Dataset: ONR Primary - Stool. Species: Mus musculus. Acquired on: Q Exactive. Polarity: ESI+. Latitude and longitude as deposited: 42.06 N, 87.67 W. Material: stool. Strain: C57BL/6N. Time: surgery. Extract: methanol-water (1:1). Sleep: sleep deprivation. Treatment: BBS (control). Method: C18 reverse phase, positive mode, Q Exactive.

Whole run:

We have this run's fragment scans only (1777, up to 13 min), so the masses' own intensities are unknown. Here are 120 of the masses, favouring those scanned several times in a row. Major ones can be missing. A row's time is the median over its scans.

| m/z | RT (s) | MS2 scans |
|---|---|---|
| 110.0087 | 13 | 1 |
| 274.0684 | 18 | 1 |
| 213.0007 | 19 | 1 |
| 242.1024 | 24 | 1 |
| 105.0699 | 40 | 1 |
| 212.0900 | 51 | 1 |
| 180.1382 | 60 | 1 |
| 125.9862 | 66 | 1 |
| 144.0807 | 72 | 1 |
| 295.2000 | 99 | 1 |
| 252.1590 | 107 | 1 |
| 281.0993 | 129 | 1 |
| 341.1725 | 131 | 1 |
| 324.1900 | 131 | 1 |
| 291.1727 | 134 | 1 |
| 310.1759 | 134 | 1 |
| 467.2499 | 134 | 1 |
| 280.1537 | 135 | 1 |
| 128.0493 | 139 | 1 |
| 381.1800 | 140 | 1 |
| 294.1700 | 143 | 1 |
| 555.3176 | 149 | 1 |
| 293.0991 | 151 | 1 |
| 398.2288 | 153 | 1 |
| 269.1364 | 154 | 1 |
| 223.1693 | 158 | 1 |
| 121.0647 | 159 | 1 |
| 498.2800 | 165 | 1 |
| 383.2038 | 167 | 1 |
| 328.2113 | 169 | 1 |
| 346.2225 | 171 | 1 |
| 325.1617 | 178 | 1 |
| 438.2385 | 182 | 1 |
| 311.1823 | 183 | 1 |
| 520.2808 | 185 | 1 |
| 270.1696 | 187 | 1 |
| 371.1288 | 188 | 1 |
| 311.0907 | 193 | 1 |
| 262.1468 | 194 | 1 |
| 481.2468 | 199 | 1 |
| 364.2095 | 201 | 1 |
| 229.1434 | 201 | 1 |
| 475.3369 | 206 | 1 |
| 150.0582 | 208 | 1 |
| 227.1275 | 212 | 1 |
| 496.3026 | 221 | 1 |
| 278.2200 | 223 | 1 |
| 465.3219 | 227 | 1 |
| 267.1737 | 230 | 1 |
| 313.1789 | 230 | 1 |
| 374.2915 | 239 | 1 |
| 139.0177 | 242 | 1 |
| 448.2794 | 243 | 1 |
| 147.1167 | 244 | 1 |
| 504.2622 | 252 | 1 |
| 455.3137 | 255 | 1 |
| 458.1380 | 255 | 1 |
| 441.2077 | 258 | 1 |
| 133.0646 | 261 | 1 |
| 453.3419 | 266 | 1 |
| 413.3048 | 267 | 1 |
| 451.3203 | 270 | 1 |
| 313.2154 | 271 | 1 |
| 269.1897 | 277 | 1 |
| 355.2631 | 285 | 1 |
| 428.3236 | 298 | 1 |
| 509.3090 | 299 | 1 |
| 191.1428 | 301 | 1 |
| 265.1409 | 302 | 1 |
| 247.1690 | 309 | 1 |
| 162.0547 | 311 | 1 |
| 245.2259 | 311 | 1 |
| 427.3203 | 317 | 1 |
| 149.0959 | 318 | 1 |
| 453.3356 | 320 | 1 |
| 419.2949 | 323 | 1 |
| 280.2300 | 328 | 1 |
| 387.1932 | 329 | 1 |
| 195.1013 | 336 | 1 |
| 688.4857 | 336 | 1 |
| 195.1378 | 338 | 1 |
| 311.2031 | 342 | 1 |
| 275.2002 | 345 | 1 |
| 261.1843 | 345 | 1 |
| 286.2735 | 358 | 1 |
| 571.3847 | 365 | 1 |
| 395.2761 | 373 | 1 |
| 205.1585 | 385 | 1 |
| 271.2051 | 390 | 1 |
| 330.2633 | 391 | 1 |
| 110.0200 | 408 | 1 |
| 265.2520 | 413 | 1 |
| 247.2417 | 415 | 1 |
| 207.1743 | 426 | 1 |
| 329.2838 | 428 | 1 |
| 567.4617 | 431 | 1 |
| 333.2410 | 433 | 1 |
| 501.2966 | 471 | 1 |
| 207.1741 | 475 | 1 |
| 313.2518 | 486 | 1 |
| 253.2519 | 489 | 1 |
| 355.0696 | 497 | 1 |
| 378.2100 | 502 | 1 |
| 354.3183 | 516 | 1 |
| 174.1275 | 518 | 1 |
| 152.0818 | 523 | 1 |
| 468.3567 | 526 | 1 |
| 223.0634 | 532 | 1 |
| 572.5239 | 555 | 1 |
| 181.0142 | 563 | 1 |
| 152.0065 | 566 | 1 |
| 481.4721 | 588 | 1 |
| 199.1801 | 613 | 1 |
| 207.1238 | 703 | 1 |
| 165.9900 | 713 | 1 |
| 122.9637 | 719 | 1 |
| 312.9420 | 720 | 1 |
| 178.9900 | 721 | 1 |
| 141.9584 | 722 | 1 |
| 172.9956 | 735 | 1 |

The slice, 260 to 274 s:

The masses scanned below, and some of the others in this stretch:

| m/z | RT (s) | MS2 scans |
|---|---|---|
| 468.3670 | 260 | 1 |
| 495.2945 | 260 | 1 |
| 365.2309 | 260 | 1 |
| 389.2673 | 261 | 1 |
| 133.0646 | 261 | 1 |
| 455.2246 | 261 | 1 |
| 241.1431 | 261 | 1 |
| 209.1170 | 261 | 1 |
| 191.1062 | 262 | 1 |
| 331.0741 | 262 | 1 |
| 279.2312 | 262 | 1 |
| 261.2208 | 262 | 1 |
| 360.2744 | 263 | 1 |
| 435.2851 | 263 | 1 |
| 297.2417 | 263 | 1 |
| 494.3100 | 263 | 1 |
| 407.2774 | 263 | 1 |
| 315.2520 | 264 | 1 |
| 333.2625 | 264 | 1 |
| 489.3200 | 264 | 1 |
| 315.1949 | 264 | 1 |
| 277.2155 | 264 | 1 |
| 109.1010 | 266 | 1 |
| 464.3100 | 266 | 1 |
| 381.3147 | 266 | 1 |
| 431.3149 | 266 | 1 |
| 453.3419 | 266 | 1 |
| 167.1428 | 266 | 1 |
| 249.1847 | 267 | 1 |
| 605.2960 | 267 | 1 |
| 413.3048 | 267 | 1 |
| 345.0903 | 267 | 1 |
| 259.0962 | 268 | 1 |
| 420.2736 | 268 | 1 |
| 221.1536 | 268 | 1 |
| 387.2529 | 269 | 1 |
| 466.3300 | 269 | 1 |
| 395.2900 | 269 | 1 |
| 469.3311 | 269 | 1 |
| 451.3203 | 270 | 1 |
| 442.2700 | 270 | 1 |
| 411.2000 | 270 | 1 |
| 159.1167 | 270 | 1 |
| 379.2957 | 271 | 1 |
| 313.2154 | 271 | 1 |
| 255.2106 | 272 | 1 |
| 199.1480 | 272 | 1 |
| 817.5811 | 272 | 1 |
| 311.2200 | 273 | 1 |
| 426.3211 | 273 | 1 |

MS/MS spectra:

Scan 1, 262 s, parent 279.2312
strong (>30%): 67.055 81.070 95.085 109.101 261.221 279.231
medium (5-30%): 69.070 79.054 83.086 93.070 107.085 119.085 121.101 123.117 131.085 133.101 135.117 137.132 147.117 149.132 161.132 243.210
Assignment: Composition C18H31O2+; not identified further. Likely class: Fatty Acyls.

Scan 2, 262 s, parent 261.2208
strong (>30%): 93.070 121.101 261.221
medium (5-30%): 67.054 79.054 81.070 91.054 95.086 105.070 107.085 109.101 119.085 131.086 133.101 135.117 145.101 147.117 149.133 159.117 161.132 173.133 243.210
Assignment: Composition C18H29O+; not identified further.

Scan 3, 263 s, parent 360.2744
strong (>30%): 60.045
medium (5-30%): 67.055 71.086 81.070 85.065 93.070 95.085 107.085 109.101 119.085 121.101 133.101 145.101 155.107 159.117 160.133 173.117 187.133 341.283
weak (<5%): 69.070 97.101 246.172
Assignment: Likely formula C19H37NO5 ([M+H]+, ion C19H38NO5+).

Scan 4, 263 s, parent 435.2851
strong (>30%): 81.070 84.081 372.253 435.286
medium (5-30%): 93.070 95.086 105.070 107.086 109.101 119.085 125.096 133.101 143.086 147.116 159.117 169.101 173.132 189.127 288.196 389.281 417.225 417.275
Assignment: Formula C24H38N2O5 ([M+H]+), rings plus double bonds: 7. No structure assigned.

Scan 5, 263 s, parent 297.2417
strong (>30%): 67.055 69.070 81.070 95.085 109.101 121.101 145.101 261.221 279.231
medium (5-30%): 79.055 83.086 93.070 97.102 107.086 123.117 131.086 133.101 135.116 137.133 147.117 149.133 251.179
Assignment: Neutral losses: H2O to 279.231, 2 H2O to 261.221. Tentatively the lipid FA 18:1;O2 (C18H34O4, [M+H-H2O]+).

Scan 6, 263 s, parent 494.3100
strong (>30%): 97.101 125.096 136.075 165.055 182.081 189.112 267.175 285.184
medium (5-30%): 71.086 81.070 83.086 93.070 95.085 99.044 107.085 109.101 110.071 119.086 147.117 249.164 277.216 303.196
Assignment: Ion formula probably C27H44NO7+.
Structure candidates for C27H43NO7 [M+H]+, most likely first: 12% CCCCCCCCC1OOC(CCCCCCCC(=O)NC(Cc2ccc(O)cc2)C(=O)O)O1 (in silico) | 88% none of these

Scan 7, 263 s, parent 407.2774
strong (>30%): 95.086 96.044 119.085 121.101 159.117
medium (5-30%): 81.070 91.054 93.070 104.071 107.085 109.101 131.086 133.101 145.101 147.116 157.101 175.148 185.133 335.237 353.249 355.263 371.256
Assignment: Neutral losses: 2 H2O to 371.256. Likely formula C24H38O5 ([M+H]+, ion C24H39O5+). A better scan would help confirm this.
Structure candidates for C24H38O5 [M+H]+, most likely first: 10% CC(CCC(=O)O)C1CCC2C3C(=O)C(O)C4CC(O)CCC4(C)C3CCC12C | 4% 3alpha,12beta-Dihydroxy-11-oxo-5beta-cholan-24-oic Acid, CC(CCC(=O)O)C1CCC2C3CCC4CC(O)CCC4(C)C3C(=O)C(O)C12C | 3% 7-Ketodeoxycholic acid, CC(CCC(=O)O)C1CCC2C3C(=O)CC4CC(O)CCC4(C)C3CC(O)C12C | 3% CC(CCC(=O)O)C1CCC2C3CCC4CC(O)CCC4(C)C3CC(=O)OC12C | 80% none of these

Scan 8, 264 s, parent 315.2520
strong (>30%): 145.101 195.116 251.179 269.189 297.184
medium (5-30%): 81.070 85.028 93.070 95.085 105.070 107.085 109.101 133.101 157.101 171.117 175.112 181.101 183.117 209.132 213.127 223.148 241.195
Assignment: Ion formula probably C18H35O4+. This ion alone may not settle the call. Much of the strong signal is not assigned to this ion.

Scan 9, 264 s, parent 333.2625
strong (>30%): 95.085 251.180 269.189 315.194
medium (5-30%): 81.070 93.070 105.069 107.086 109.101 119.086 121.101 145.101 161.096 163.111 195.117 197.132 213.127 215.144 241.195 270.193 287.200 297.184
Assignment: Fragments with one fitting formula: 121.101 C9H13+, 107.086 C8H11+, 95.085 C7H11+, 93.070 C7H9+, 81.070 C6H9+.

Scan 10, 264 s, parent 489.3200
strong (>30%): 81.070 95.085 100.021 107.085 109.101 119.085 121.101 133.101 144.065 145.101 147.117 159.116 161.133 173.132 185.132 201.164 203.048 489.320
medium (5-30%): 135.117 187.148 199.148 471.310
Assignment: Neutral losses: H2O to 471.310. Tentatively CC1(C)CCC2(C(=O)O)CCC3=C(CCC4C3(C)CCC3C4(C)CC(O)C(O)C3(C)C(=O)O)C2C1 (C29H44O6, [M+H]+).
Structure candidates for C29H44O6 [M+H]+, most likely first: 58% CC1(C)CCC2(C(=O)O)CCC3=C(CCC4C3(C)CCC3C4(C)CC(O)C(O)C3(C)C(=O)O)C2C1 | 42% none of these

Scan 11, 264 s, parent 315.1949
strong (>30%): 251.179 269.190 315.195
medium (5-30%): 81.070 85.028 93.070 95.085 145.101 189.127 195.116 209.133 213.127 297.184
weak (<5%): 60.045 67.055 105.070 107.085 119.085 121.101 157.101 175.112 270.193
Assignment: Composition C20H27O3+; not identified further.

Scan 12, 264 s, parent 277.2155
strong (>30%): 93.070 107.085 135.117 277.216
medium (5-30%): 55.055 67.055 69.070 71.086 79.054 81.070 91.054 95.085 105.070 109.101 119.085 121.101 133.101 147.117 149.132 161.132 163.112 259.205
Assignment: Composition C18H29O2+; not identified further.

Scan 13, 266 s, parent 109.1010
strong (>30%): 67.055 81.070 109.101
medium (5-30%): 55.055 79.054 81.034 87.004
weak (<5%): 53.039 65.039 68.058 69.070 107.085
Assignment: Composition C8H13+; not identified further.

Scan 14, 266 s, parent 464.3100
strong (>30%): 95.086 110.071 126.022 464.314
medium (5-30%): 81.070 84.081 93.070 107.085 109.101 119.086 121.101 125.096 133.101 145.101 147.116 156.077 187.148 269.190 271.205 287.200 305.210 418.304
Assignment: Neutral losses: CH2O2 to 418.304. Ion formula probably C25H42N3O5+. Likely class: Carboxylic acids and derivatives. A better scan would help confirm this.

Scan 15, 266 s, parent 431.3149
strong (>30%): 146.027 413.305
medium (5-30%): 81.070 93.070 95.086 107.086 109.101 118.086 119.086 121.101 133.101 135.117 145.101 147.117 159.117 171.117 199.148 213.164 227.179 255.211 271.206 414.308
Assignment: Neutral losses: H2O to 413.305. Likely CC(CCCC(CO)C(=O)O)C1CCC2C3C(O)CC4CC(O)CCC4(C)C3CC(O)C12C or a close isomer (C27H46O6, [M+H-2H2O]+). Likely class: Steroids and steroid derivatives.
Structure candidates for C27H46O6 [M+H-2H2O]+, most likely first: 31% CC(CCCC(CO)C(=O)O)C1CCC2C3C(O)CC4CC(O)CCC4(C)C3CC(O)C12C | 7% CC(CCC(O)C(C)C(=O)O)C1CCC2C3C(O)CC4CC(O)CCC4(C)C3CC(O)C12C | 4% CC(CC(O)CC(C)C1CCC2C3C(O)CC4CC(O)CCC4(C)C3CC(O)C12C)C(=O)O | 58% none of these

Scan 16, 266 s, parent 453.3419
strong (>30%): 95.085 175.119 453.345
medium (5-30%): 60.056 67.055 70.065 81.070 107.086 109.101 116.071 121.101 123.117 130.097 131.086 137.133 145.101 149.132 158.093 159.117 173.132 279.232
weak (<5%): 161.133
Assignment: Fragments with one fitting formula: 116.071 C5H10NO2+, 109.101 C8H13+, 95.085 C7H11+, 81.070 C6H9+, 67.055 C5H7+.

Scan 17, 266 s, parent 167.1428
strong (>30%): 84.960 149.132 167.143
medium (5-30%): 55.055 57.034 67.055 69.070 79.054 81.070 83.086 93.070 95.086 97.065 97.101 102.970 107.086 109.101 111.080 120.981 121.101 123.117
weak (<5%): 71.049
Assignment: Neutral losses: H2O to 149.132, C2H6O to 121.101, C4H8 to 111.080. Composition C11H19O+; not identified further.

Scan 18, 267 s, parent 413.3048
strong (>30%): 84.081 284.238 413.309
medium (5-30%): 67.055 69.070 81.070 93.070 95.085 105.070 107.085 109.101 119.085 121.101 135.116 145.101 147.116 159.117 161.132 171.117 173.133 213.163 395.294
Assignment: Neutral losses: H2O to 395.294. Fragments with one fitting formula: 147.116 C11H15+, 145.101 C11H13+, 95.085 C7H11+, 84.081 C5H10N+, 81.070 C6H9+.

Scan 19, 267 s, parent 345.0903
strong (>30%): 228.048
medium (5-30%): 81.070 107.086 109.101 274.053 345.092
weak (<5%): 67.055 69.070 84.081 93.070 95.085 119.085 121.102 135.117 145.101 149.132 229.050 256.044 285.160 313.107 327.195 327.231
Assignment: Likely formula C17H16N2O4S ([M+H]+, ion C17H17N2O4S+). A better scan would help confirm this.

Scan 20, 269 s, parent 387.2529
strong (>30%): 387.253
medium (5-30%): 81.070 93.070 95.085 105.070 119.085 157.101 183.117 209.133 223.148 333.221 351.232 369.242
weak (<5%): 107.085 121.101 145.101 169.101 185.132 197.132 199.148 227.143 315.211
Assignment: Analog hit: 3alpha,6beta,7beta,12alpha-Tetrahydroxy-5beta-cholan-24-oic Acid | CC(CCC(=O)O)C1CCC2C3C(O)C(O)C4CC(O)CCC4(C)C3CC(O)C12C | [M+H-2H2O]+ | delta -2.0157 | -H2. That gives C24H35O4+. Treat the relationship as a lead only.

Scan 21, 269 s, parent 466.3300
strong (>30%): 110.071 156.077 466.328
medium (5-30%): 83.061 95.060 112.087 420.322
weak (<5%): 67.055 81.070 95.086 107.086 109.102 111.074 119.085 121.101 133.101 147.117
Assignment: Fragments with one fitting formula: 156.077 C6H10N3O2+, 112.087 C5H10N3+, 110.071 C5H8N3+, 95.060 C5H7N2+, 83.061 C4H7N2+.

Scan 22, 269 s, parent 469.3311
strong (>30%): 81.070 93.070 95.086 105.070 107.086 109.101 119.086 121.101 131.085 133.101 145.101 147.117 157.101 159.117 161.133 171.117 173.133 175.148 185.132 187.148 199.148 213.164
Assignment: Fragments with one fitting formula: 173.133 C13H17+, 159.117 C12H15+, 145.101 C11H13+, 119.086 C9H11+, 107.086 C8H11+.

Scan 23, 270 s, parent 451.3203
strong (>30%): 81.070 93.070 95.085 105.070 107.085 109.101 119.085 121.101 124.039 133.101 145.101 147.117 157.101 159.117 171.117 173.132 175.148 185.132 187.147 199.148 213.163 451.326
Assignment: Fragments with one fitting formula: 145.101 C11H13+, 119.085 C9H11+, 107.085 C8H11+, 95.085 C7H11+, 93.070 C7H9+.

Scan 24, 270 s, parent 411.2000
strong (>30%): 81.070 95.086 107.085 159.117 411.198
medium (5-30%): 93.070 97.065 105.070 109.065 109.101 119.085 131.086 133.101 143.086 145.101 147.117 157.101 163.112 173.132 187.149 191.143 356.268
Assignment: Fragments with one fitting formula: 159.117 C12H15+, 145.101 C11H13+, 107.085 C8H11+, 95.086 C7H11+, 81.070 C6H9+.

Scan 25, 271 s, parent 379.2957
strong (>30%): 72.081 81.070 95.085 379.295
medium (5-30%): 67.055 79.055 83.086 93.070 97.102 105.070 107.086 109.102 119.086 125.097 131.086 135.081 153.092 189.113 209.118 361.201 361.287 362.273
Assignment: Ion formula probably C22H39N2O3+. A better scan would help confirm this.

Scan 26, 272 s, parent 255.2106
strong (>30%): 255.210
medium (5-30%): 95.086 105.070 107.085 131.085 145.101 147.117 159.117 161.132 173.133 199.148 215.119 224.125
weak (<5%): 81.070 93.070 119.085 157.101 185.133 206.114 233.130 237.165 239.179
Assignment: Neutral losses: C4H8 to 199.148. Fragments with one fitting formula: 173.133 C13H17+, 159.117 C12H15+, 147.117 C11H15+, 145.101 C11H13+, 105.070 C8H9+.

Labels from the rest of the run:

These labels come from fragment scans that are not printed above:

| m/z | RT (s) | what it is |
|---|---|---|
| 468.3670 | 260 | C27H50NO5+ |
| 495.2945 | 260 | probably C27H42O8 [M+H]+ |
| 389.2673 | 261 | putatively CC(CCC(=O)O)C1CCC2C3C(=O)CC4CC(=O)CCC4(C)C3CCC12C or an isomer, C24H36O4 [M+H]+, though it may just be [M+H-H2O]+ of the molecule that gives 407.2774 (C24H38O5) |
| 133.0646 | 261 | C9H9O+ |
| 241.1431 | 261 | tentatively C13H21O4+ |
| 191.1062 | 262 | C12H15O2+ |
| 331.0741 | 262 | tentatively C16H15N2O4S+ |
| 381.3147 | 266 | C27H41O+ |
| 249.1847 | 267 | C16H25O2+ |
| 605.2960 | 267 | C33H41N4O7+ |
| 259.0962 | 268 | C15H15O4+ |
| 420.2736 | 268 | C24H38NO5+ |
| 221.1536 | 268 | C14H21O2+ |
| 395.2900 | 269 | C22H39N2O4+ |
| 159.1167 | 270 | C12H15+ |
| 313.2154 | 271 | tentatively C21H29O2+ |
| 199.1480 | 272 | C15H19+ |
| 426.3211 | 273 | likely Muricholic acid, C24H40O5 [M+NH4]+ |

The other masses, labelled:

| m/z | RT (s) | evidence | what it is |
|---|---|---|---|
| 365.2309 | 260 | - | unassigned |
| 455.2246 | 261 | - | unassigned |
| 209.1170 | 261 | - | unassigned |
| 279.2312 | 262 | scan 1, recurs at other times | C18H31O2+ (perhaps background, or a peak's tail) |
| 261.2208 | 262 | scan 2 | C18H29O+ |
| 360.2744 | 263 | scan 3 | probably C19H37NO5 [M+H]+ |
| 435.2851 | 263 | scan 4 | probably C24H38N2O5 [M+H]+ |
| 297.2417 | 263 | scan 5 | tentatively FA 18:1;O2, C18H34O4 [M+H-H2O]+ |
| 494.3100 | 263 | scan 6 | tentatively C27H44NO7+ |
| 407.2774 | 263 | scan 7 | probably C24H38O5 [M+H]+ |
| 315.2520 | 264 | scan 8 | tentatively C18H35O4+ (the spectrum may be mixed) |
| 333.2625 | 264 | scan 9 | unassigned |
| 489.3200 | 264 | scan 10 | tentatively CC1(C)CCC2(C(=O)O)CCC3=C(CCC4C3(C)CCC3C4(C)CC(O)C(O)C3(C)C(=O)O)C2C1, C29H44O6 [M+H]+ |
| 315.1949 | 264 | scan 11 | C20H27O3+ |
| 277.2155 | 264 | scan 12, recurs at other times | C18H29O2+ (perhaps background, or a peak's tail) |
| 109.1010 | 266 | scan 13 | C8H13+ |
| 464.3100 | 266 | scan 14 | tentatively C25H42N3O5+ |
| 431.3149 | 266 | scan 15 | likely CC(CCCC(CO)C(=O)O)C1CCC2C3C(O)CC4CC(O)CCC4(C)C3CC(O)C12C or an isomer, C27H46O6 [M+H-2H2O]+ |
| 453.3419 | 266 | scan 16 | unassigned |
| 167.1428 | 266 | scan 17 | C11H19O+ |
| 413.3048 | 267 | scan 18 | unassigned |
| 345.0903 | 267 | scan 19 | probably C17H16N2O4S [M+H]+ |
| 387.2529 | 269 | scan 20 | C24H35O4+ |
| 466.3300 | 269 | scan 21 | unassigned |
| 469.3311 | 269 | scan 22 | unassigned |
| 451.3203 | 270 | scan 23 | unassigned |
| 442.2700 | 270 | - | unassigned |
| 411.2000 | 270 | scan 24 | unassigned |
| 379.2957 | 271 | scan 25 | tentatively C22H39N2O3+ |
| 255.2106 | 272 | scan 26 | unassigned |
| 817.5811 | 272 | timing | probably [2M+H]+ of the molecule that gives 426.3211 (likely Muricholic acid) |
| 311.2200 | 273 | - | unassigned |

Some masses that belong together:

- At 273 s, 2 masses probably come from one molecule, likely Muricholic acid (C24H40O5): 426.3211 [M+NH4]+ and 817.5811 [2M+H]+.